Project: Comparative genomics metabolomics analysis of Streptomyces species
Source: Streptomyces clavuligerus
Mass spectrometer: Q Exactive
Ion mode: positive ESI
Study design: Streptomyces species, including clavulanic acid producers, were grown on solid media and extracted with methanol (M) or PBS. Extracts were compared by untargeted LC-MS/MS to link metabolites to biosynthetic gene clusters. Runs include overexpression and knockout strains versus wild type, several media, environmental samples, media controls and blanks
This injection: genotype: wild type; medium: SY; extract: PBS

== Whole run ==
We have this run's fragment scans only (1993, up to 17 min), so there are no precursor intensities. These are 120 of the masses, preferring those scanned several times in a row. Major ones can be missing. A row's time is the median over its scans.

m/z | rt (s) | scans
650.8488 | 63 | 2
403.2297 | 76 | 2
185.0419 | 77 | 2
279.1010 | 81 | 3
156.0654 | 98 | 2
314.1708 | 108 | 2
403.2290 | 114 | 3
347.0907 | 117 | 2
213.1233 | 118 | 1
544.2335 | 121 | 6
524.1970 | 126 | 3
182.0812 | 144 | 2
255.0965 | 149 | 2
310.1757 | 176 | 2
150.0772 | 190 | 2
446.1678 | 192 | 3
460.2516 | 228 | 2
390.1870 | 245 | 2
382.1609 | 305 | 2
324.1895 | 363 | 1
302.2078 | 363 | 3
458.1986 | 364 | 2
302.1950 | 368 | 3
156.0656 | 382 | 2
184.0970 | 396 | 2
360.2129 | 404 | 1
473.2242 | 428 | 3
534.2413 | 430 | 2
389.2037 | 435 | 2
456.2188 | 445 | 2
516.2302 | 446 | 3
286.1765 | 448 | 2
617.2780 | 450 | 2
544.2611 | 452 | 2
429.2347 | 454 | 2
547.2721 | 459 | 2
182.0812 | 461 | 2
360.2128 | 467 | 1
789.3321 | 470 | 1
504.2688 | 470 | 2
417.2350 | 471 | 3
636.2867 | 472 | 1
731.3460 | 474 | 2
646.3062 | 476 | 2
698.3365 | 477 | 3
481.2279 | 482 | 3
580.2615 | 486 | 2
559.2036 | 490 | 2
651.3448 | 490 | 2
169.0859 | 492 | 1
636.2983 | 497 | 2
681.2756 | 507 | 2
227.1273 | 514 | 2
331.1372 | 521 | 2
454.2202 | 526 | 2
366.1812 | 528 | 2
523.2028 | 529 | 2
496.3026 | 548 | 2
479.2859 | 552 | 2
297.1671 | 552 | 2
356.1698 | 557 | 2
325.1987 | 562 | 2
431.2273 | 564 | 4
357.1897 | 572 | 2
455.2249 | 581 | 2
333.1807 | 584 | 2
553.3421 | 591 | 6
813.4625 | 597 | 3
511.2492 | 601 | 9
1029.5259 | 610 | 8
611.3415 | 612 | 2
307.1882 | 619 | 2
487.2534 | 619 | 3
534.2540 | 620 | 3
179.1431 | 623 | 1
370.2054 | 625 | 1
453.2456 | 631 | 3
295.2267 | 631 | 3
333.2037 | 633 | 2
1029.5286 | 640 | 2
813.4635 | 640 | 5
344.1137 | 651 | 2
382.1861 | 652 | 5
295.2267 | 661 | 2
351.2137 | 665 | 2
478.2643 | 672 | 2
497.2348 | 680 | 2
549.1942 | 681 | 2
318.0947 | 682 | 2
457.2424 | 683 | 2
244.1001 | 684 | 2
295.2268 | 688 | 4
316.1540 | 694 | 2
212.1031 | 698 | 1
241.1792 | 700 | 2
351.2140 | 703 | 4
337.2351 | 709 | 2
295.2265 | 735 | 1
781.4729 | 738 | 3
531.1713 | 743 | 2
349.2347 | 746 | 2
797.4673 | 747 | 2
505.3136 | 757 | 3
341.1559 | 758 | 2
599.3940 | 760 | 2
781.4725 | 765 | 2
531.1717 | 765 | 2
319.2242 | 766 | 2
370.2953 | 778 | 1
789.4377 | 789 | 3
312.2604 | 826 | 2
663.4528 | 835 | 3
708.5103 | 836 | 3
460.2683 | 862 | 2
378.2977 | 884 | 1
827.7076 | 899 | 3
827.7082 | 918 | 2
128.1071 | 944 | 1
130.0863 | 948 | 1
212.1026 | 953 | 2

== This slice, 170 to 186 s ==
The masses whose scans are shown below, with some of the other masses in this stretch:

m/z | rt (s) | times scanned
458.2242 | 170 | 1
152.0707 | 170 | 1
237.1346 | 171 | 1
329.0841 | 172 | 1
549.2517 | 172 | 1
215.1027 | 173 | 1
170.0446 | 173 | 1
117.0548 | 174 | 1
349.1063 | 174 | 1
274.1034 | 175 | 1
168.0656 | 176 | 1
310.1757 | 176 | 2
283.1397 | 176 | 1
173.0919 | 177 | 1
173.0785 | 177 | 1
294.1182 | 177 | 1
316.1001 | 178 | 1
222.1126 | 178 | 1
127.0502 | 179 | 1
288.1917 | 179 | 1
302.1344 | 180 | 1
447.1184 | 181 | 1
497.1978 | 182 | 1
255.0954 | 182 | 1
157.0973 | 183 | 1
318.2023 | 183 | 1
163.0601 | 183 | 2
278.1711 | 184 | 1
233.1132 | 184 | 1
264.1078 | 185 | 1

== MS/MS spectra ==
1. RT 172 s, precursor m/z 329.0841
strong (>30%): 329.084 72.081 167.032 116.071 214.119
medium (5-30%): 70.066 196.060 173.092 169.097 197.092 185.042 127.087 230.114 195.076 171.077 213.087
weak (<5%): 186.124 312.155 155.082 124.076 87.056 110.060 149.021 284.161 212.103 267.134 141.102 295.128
Precursor loses C6H10O5 to 167.032. Low-mass fragments fit 173.092 C7H13N2O3+, 171.077 C7H11N2O3+, 127.087 C6H11N2O+, 124.076 C7H10NO+, 116.071 C5H10NO2+.

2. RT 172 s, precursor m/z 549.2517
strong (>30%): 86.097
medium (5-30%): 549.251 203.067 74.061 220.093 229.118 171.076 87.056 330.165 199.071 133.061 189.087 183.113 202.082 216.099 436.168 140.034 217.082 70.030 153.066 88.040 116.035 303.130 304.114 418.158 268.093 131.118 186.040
Best ion formula, uncertain: C21H37N6O11+. (p = 0.58).
Assigned peaks:
  549.251: precursor
  436.168: C15H26N5O10+ loss of C6H11NO
  418.158: C15H24N5O9+ loss of C6H13NO2
  304.114: C11H18N3O7+
  268.093: C11H14N3O5+
  229.118: C10H17N2O4+
  220.093: C7H14N3O5+
  217.082: C8H13N2O5+
  216.099: C8H14N3O4+
  203.067: C7H11N2O5+
  202.082: C7H12N3O4+
  199.071: C8H11N2O4+
  189.087: C7H13N2O4+
  186.040: C7H8NO5+
  183.113: C9H15N2O2+
  171.076: C7H11N2O3+
  153.066: C7H9N2O2+
  140.034: C6H6NO3+
  133.061: C4H9N2O3+
  131.118: C6H15N2O+
  116.035: C4H6NO3+
  88.040: C3H6NO2+
  87.056: C3H7N2O+
  86.097: C5H12N+
  74.061: C3H8NO+
  70.030: C3H4NO+

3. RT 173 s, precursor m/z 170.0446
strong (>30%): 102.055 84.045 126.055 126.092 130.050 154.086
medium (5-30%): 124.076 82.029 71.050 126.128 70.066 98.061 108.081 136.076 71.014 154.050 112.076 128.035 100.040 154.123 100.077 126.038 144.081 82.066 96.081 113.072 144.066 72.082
Composition C7H8NO4+; not identified further. (p = 0.97).
Assigned peaks:
  128.035: C5H6NO3+ loss of C2H2O
  126.055: C6H8NO2+ loss of CO2
  100.040: C4H6NO2+ loss of C3H2O2
  98.061: C5H8NO+ loss of C2O3
  84.045: C4H6NO+ loss of C3H2O3
  82.066: C5H8N+ loss of C2O4
  82.029: C4H4NO+ loss of C3H4O3
  71.050: C4H7O+ loss of C3HNO3
  71.014: C3H3O2+ loss of C4H5NO2
  70.066: C4H8N+ loss of C3O4

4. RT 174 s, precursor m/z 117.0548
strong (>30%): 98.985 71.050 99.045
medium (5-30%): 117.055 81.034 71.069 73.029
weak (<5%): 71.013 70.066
C5H9O3+; most likely C5H8O3 as [M+H]+. No structure assigned.

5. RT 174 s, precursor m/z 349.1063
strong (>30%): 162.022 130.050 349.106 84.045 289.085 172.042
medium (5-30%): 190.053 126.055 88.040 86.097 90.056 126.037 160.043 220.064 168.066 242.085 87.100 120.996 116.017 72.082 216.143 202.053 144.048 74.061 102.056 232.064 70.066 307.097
Precursor loses C2H4O2 to 289.085, C5H7NO3 to 220.064. Ranked ion formulas (unconfirmed): C13H21N2O7S+, score 0.65. Assuming C13H21N2O7S+: assigned product ions: 307.097 C11H19N2O6S+, 289.085 C11H17N2O5S+, 242.085 C11H16NO3S+, 232.064 C9H14NO4S+, 220.064 C8H14NO4S+, 202.053 C8H12NO3S+, 190.053 C7H12NO3S+, 172.042 C7H10NO2S+, 168.066 C8H10NO3+, 162.022 C5H8NO3S+, 160.043 C6H10NO2S+, 144.048 C6H10NOS+, 130.050 C5H8NO3+, 126.055 C6H8NO2+, 126.037 C6H8NS+, 120.996 C3H5O3S+, 116.017 C4H6NOS+, 102.056 C4H8NO2+, 90.056 C3H8NO2+, 88.040 C3H6NO2+, 86.097 C5H12N+, 84.045 C4H6NO+, 74.061 C3H8NO+, 72.082 C4H10N+, 70.066 C4H8N+.

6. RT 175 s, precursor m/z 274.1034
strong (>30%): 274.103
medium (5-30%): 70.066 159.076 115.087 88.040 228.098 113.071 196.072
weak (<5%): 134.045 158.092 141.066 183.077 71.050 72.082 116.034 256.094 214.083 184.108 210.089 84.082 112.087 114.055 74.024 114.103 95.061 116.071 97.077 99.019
Best ion formula, uncertain: C10H16N3O6+. (p = 0.81).
Assigned peaks:
  274.103: precursor
  256.094: C10H14N3O5+ loss of H2O
  228.098: C9H14N3O4+ loss of CH2O2
  214.083: C8H12N3O4+ loss of C2H4O2
  210.089: C9H12N3O3+ loss of CH2O2 + H2O
  196.072: C8H10N3O3+ loss of C2H6O3
  184.108: C8H14N3O2+ loss of C2H2O4
  183.077: C8H11N2O3+ loss of C2H5NO3
  159.076: C6H11N2O3+ loss of C4H5NO3
  158.092: C6H12N3O2+ loss of C4H4O4
  141.066: C6H9N2O2+ loss of C4H7NO4
  134.045: C4H8NO4+ loss of C6H8N2O2
  116.071: C5H10NO2+ loss of C5H6N2O4
  116.034: C4H6NO3+ loss of C6H10N2O3
  115.087: C5H11N2O+ loss of C5H5NO5
  114.103: C5H12N3+ loss of C5H4O6
  114.055: C5H8NO2+ loss of C5H8N2O4
  113.071: C5H9N2O+ loss of C5H7NO5
  112.087: C5H10N3+ loss of C5H6O6
  99.019: C3H3N2O2+ loss of C7H13NO4
  97.077: C5H9N2+ loss of C5H7NO6
  95.061: C5H7N2+ loss of C5H9NO6
  88.040: C3H6NO2+ loss of C7H10N2O4
  84.082: C5H10N+ loss of C5H6N2O6
  74.024: C2H4NO2+
  72.082: C4H10N+
  71.050: C4H7O+
  70.066: C4H8N+

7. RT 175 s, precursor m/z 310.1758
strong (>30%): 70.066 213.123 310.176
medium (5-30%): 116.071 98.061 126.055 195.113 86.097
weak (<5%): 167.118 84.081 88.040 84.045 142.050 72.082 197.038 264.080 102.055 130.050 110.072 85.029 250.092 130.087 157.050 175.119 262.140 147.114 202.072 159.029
Tentatively Pro-Pro-Pro, O=C(O)C1CCCN1C(=O)C1CCCN1C(=O)C1CCCN1 or a related isomer (C15H23N3O4, [M+H]+). (p = 0.53).
Candidates for C15H23N3O4 [M+H]+, with the chance of each:
  0.46 Pro-Pro-Pro, O=C(O)C1CCCN1C(=O)C1CCCN1C(=O)C1CCCN1
  0.54 none of these
Assigned peaks:
  310.176: precursor
  213.123: C10H17N2O3+ loss of C5H7NO
  195.113: C10H15N2O2+ loss of C5H9NO2
  167.118: C9H15N2O+ loss of C6H9NO3
  126.055: C6H8NO2+ loss of C9H16N2O2
  116.071: C5H10NO2+ loss of C10H14N2O2
  98.061: C5H8NO+
  86.097: C5H12N+
  84.081: C5H10N+
  70.066: C4H8N+

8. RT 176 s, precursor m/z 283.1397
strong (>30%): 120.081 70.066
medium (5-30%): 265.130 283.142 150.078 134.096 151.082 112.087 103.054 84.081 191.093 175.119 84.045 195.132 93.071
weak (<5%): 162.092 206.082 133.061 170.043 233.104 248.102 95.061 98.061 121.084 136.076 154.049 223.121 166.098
C12H19N4O4+; most likely C12H18N4O4 as [M+H]+. No structure assigned. A better scan would help confirm this. (p = 0.84).
Candidates for C12H18N4O4 [M+H]+, with the chance of each:
  0.11 N=C(N)NCCCC(C(=O)O)n1c(C=O)ccc1CO (in silico)
  0.07 NC(N)=NCCCC(N=Cc1ccc(CO)o1)C(=O)O
  0.82 none of these
Assigned peaks:
  283.142: precursor
  265.130: C12H17N4O3+ loss of H2O
  233.104: C11H13N4O2+
  206.082: C11H12NO3+ loss of CH7N3O
  191.093: C9H11N4O+ loss of C3H8O3
  175.119: C6H15N4O2+ loss of C6H4O2
  162.092: C10H12NO+ loss of C2H7N3O3
  134.096: C9H12N+ loss of C3H7N3O4
  133.061: C4H9N2O3+ loss of C8H10N2O
  120.081: C8H10N+ loss of C4H9N3O4
  112.087: C5H10N3+ loss of C7H9NO4
  103.054: C8H7+ loss of C4H12N4O4
  93.071: C7H9+ loss of C5H10N4O4
  84.081: C5H10N+ loss of C7H9N3O4
  84.045: C4H6NO+ loss of C8H13N3O3
  70.066: C4H8N+

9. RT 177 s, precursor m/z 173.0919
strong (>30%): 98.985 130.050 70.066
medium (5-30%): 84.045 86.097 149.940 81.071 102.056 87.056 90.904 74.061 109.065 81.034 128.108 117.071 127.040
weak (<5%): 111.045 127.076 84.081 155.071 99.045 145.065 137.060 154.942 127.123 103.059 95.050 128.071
C7H13N2O3+; most likely C7H12N2O3 as [M+H]+. No structure assigned. (p = 0.80).
Assigned peaks:
  130.050: C5H8NO3+ loss of C2H5N
  127.040: C6H7O3+ loss of CH6N2
  111.045: C6H7O2+ loss of CH6N2O
  102.056: C4H8NO2+ loss of C3H5NO
  87.056: C3H7N2O+ loss of C4H6O2
  86.097: C5H12N+ loss of C2HNO3
  84.045: C4H6NO+ loss of C3H7NO2
  81.071: C6H9+ loss of CH4N2O3
  81.034: C5H5O+ loss of C2H8N2O2
  74.061: C3H8NO+ loss of C4H5NO2
  70.066: C4H8N+ loss of C3H5NO3

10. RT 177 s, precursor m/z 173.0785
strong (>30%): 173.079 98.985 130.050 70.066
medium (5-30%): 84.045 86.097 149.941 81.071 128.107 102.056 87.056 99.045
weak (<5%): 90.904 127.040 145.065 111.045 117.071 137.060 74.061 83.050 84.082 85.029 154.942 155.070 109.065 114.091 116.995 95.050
Low-mass fragments fit 130.050 C5H8NO3+, 127.040 C6H7O3+, 102.056 C4H8NO2+.

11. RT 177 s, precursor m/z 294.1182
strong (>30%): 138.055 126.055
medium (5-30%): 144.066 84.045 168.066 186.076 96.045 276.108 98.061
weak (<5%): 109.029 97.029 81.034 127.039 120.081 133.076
N-Acetylmuramic Acid, C11H19NO8, [M+H]+, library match (level 2). SMILES CC(=O)NC1C(O)OC(CO)C(O)C1OC(C)C(=O)O.
Assigned peaks:
  276.108: C11H18NO7+ loss of H2O
  186.076: C8H12NO4+ loss of C3H8O4
  168.066: C8H10NO3+
  144.066: C6H10NO3+ loss of C5H10O5
  138.055: C7H8NO2+
  127.039: C6H7O3+ loss of C5H13NO5
  126.055: C6H8NO2+ loss of C5H12O6
  109.029: C6H5O2+
  98.061: C5H8NO+ loss of C6H12O7
  97.029: C5H5O2+ loss of C6H15NO6
  96.045: C5H6NO+ loss of C6H14O7
  84.045: C4H6NO+
  81.034: C5H5O+

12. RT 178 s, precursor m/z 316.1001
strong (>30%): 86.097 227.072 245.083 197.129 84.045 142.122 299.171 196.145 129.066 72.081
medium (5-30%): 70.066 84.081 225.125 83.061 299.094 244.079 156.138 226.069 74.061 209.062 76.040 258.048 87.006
Appears at about the same time as scan 11, and together they fit one molecule, C11H19NO8, as [M+H]+ there and [M+Na]+ here. So this ion is probably C11H19NNaO8+.

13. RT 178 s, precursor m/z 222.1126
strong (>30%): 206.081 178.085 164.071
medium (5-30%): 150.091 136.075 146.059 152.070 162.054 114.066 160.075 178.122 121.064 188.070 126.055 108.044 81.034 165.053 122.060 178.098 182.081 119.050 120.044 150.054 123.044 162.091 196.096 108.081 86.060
C12H16NO3+; most likely C12H15NO3 as [M+H]+. No structure assigned. (p = 0.82).
Assigned peaks:
  206.081: C11H12NO3+ loss of CH4
  188.070: C11H10NO2+
  182.081: C9H12NO3+ loss of C3H4
  164.071: C9H10NO2+ loss of C3H6O
  162.091: C10H12NO+ loss of C2H4O2
  152.070: C8H10NO2+ loss of C4H6O
  150.091: C9H12NO+ loss of C3H4O2
  136.075: C8H10NO+ loss of C4H6O2
  126.055: C6H8NO2+ loss of C6H8O
  123.044: C7H7O2+ loss of C5H9NO
  122.060: C7H8NO+ loss of C5H8O2
  121.064: C8H9O+ loss of C4H7NO2
  120.044: C7H6NO+ loss of C5H10O2
  119.050: C8H7O+ loss of C4H9NO2
  108.081: C7H10N+ loss of C5H6O3
  108.044: C6H6NO+ loss of C6H10O2
  86.060: C4H8NO+ loss of C8H8O2
  81.034: C5H5O+ loss of C7H11NO2

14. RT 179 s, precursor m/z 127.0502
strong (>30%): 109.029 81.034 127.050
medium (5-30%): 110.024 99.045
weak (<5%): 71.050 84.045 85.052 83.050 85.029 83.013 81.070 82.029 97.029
C5H7N2O2+; most likely C5H6N2O2 as [M+H]+. No structure assigned.

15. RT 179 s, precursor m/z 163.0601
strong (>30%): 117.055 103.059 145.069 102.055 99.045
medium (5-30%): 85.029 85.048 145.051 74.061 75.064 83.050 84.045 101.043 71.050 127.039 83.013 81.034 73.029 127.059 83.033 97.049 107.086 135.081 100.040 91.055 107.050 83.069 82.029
Composition C6H11O5+; not identified further.

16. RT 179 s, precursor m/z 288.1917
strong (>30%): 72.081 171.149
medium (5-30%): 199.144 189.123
C13H26N3O4+; most likely C13H25N3O4 as [M+H]+. No structure assigned. (p = 0.99). Likely class: Polypeptides.
Candidates for C13H25N3O4 [M+H]+, with the chance of each:
  0.27 Val-Val-Ala, CC(NC(=O)C(NC(=O)C(N)C(C)C)C(C)C)C(=O)O
  0.07 Val-Ala-Val, CC(NC(=O)C(N)C(C)C)C(=O)NC(C(=O)O)C(C)C
  0.66 none of these
Assigned peaks:
  199.144: C10H19N2O2+ loss of C3H7NO2
  189.123: C8H17N2O3+ loss of C5H9NO
  171.149: C9H19N2O+ loss of C4H7NO3
  72.081: C4H10N+

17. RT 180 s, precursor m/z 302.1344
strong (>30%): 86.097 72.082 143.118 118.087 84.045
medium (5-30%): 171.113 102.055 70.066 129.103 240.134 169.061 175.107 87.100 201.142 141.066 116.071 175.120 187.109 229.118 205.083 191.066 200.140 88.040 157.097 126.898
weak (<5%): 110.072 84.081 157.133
Best ion formula, uncertain: C12H20N3O6+. Another ion of the same compound would help confirm this. (p = 0.75).
Assigned peaks:
  229.118: C10H17N2O4+ loss of C2H3NO2
  205.083: C7H13N2O5+ loss of C5H7NO
  200.140: C9H18N3O2+ loss of C3H2O4
  191.066: C6H11N2O5+ loss of C6H9NO
  187.109: C8H15N2O3+ loss of C4H5NO3
  171.113: C8H15N2O2+ loss of C4H5NO4
  169.061: C7H9N2O3+ loss of C5H11NO3
  157.133: C8H17N2O+ loss of C4H3NO5
  157.097: C7H13N2O2+ loss of C5H7NO4
  143.118: C7H15N2O+ loss of C5H5NO5
  141.066: C6H9N2O2+ loss of C6H11NO4
  129.103: C6H13N2O+ loss of C6H7NO5
  118.087: C5H12NO2+ loss of C7H8N2O4
  116.071: C5H10NO2+ loss of C7H10N2O4
  110.072: C5H8N3+ loss of C7H12O6
  102.055: C4H8NO2+
  88.040: C3H6NO2+
  86.097: C5H12N+
  84.081: C5H10N+
  84.045: C4H6NO+
  72.082: C4H10N+
  70.066: C4H8N+

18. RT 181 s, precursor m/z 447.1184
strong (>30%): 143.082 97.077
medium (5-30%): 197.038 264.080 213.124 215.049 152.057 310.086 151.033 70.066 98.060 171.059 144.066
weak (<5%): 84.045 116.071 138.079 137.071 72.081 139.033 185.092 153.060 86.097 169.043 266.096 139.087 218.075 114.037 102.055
[M+H]+ of C16H22N4O9S; best candidate, uncertain: Cephamycin C, COC1(NC(=O)CCCC(N)C(=O)O)C(=O)N2C(C(=O)O)=C(COC(N)=O)CSC21. (p = 0.68).
Candidates for C16H22N4O9S [M+H]+, with the chance of each:
  0.68 Cephamycin C, COC1(NC(=O)CCCC(N)C(=O)O)C(=O)N2C(C(=O)O)=C(COC(N)=O)CSC21
  0.32 none of these
Assigned peaks:
  310.086: C13H16N3O4S+ loss of C3H7NO5
  264.080: C12H14N3O2S+ loss of C4H9NO7
  213.124: C10H17N2O3+
  171.059: C7H11N2OS+
  152.057: C4H10NO5+
  151.033: C7H7N2S+
  144.066: C6H10NO3+
  143.082: C6H11N2O2+
  116.071: C5H10NO2+
  98.060: C5H8NO+
  97.077: C5H9N2+
  84.045: C4H6NO+
  70.066: C4H8N+

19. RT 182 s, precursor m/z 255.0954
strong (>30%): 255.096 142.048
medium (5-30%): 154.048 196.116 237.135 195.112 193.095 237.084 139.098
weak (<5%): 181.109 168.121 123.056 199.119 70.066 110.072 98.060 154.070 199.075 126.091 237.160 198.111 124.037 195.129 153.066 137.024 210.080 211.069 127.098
C9H16N2NaO5+; most likely C9H16N2O5 as [M+Na]+. No structure assigned. Another ion of the same compound would help confirm this. (p = 0.93).
Assigned peaks:
  255.096: precursor
  237.084: C9H14N2NaO4+ loss of H2O
  193.095: C8H14N2NaO2+ loss of CH2O3
  154.048: C5H9NNaO3+ loss of C4H7NO2
  153.066: C7H9N2O2+
  142.048: C4H9NNaO3+ loss of C5H7NO2
  124.037: C4H7NNaO2+ loss of C5H9NO3
  123.056: C6H7N2O+
  98.060: C5H8NO+ loss of C4H8NNaO4
  70.066: C4H8N+ loss of C5H8NNaO5

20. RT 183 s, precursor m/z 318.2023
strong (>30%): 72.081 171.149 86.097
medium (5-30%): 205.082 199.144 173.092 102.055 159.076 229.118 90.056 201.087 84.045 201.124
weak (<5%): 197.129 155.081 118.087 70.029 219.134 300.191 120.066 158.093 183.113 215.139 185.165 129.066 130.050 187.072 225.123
C14H28N3O5+; most likely C14H27N3O5 as [M+H]+. No structure assigned. (p = 0.97).
Assigned peaks:
  229.118: C10H17N2O4+ loss of C4H11NO
  205.082: C7H13N2O5+ loss of C7H15N
  201.124: C9H17N2O3+ loss of C5H11NO2
  201.087: C8H13N2O4+ loss of C6H15NO
  199.144: C10H19N2O2+ loss of C4H9NO3
  197.129: C10H17N2O2+ loss of C4H11NO3
  173.092: C7H13N2O3+ loss of C7H15NO2
  171.149: C9H19N2O+ loss of C5H9NO4
  159.076: C6H11N2O3+ loss of C8H17NO2
  155.081: C7H11N2O2+ loss of C7H17NO3
  118.087: C5H12NO2+
  102.055: C4H8NO2+
  90.056: C3H8NO2+
  86.097: C5H12N+
  84.045: C4H6NO+
  72.081: C4H10N+

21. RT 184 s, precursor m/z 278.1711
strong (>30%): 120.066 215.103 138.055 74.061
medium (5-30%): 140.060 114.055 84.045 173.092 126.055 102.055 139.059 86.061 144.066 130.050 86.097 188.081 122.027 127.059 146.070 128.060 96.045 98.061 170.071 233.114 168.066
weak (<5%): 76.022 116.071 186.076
Low-mass fragments fit 173.092 C7H13N2O3+, 144.066 C6H10NO3+, 130.050 C5H8NO3+, 126.055 C6H8NO2+, 120.066 C4H10NO3+, 114.055 C5H8NO2+, 102.055 C4H8NO2+, 98.061 C5H8NO+, 86.097 C5H12N+, 86.061 C4H8NO+, 84.045 C4H6NO+. Commonly read as 84.045 (glutamate or glutamine fragment), though other structures fit.

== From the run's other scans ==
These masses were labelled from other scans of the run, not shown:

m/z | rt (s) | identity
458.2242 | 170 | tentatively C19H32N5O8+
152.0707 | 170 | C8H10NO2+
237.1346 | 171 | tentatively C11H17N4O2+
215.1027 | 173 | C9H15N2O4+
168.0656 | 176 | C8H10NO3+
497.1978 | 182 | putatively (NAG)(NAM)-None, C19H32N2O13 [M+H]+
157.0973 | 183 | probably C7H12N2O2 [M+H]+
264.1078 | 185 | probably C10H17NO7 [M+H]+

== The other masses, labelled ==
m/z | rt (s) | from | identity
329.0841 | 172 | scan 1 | no label
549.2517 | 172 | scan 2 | tentatively C21H37N6O11+
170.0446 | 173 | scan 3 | C7H8NO4+
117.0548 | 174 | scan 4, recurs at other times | probably C5H8O3 [M+H]+ (perhaps background, or a peak's tail)
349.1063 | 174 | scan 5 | no label
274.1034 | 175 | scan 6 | tentatively C10H16N3O6+
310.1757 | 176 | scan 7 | tentatively Pro-Pro-Pro or an isomer, C15H23N3O4 [M+H]+
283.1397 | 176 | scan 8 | probably C12H18N4O4 [M+H]+
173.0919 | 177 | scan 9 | probably C7H12N2O3 [M+H]+
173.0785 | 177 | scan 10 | no label
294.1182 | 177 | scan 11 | putatively N-Acetylmuramic Acid, C11H19NO8 [M+H]+
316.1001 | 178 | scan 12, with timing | probably [M+Na]+ of the molecule that gives 294.1182 (putatively N-Acetylmuramic Acid)
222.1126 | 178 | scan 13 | probably C12H15NO3 [M+H]+
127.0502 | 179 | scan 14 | probably C5H6N2O2 [M+H]+
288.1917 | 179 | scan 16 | probably C13H25N3O4 [M+H]+
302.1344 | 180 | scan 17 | tentatively C12H20N3O6+
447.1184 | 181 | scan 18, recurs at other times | tentatively Cephamycin C, C16H22N4O9S [M+H]+ (perhaps background, or a peak's tail)
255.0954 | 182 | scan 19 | probably C9H16N2O5 [M+Na]+
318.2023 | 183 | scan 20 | probably C14H27N3O5 [M+H]+
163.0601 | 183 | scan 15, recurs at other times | probably C6H11O5+ (perhaps background, or a peak's tail)
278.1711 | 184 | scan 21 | no label
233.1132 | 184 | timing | probably [M+H]+ of the molecule that gives 255.0954 (C9H16N2O5)

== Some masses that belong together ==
- At 177 s, 2 masses probably come from one molecule, putatively N-Acetylmuramic Acid (C11H19NO8): 294.1182 [M+H]+ and 316.1001 [M+Na]+.
- At 182 s, 2 masses probably come from one molecule, C9H16N2O5: 255.0954 [M+Na]+ and 233.1132 [M+H]+.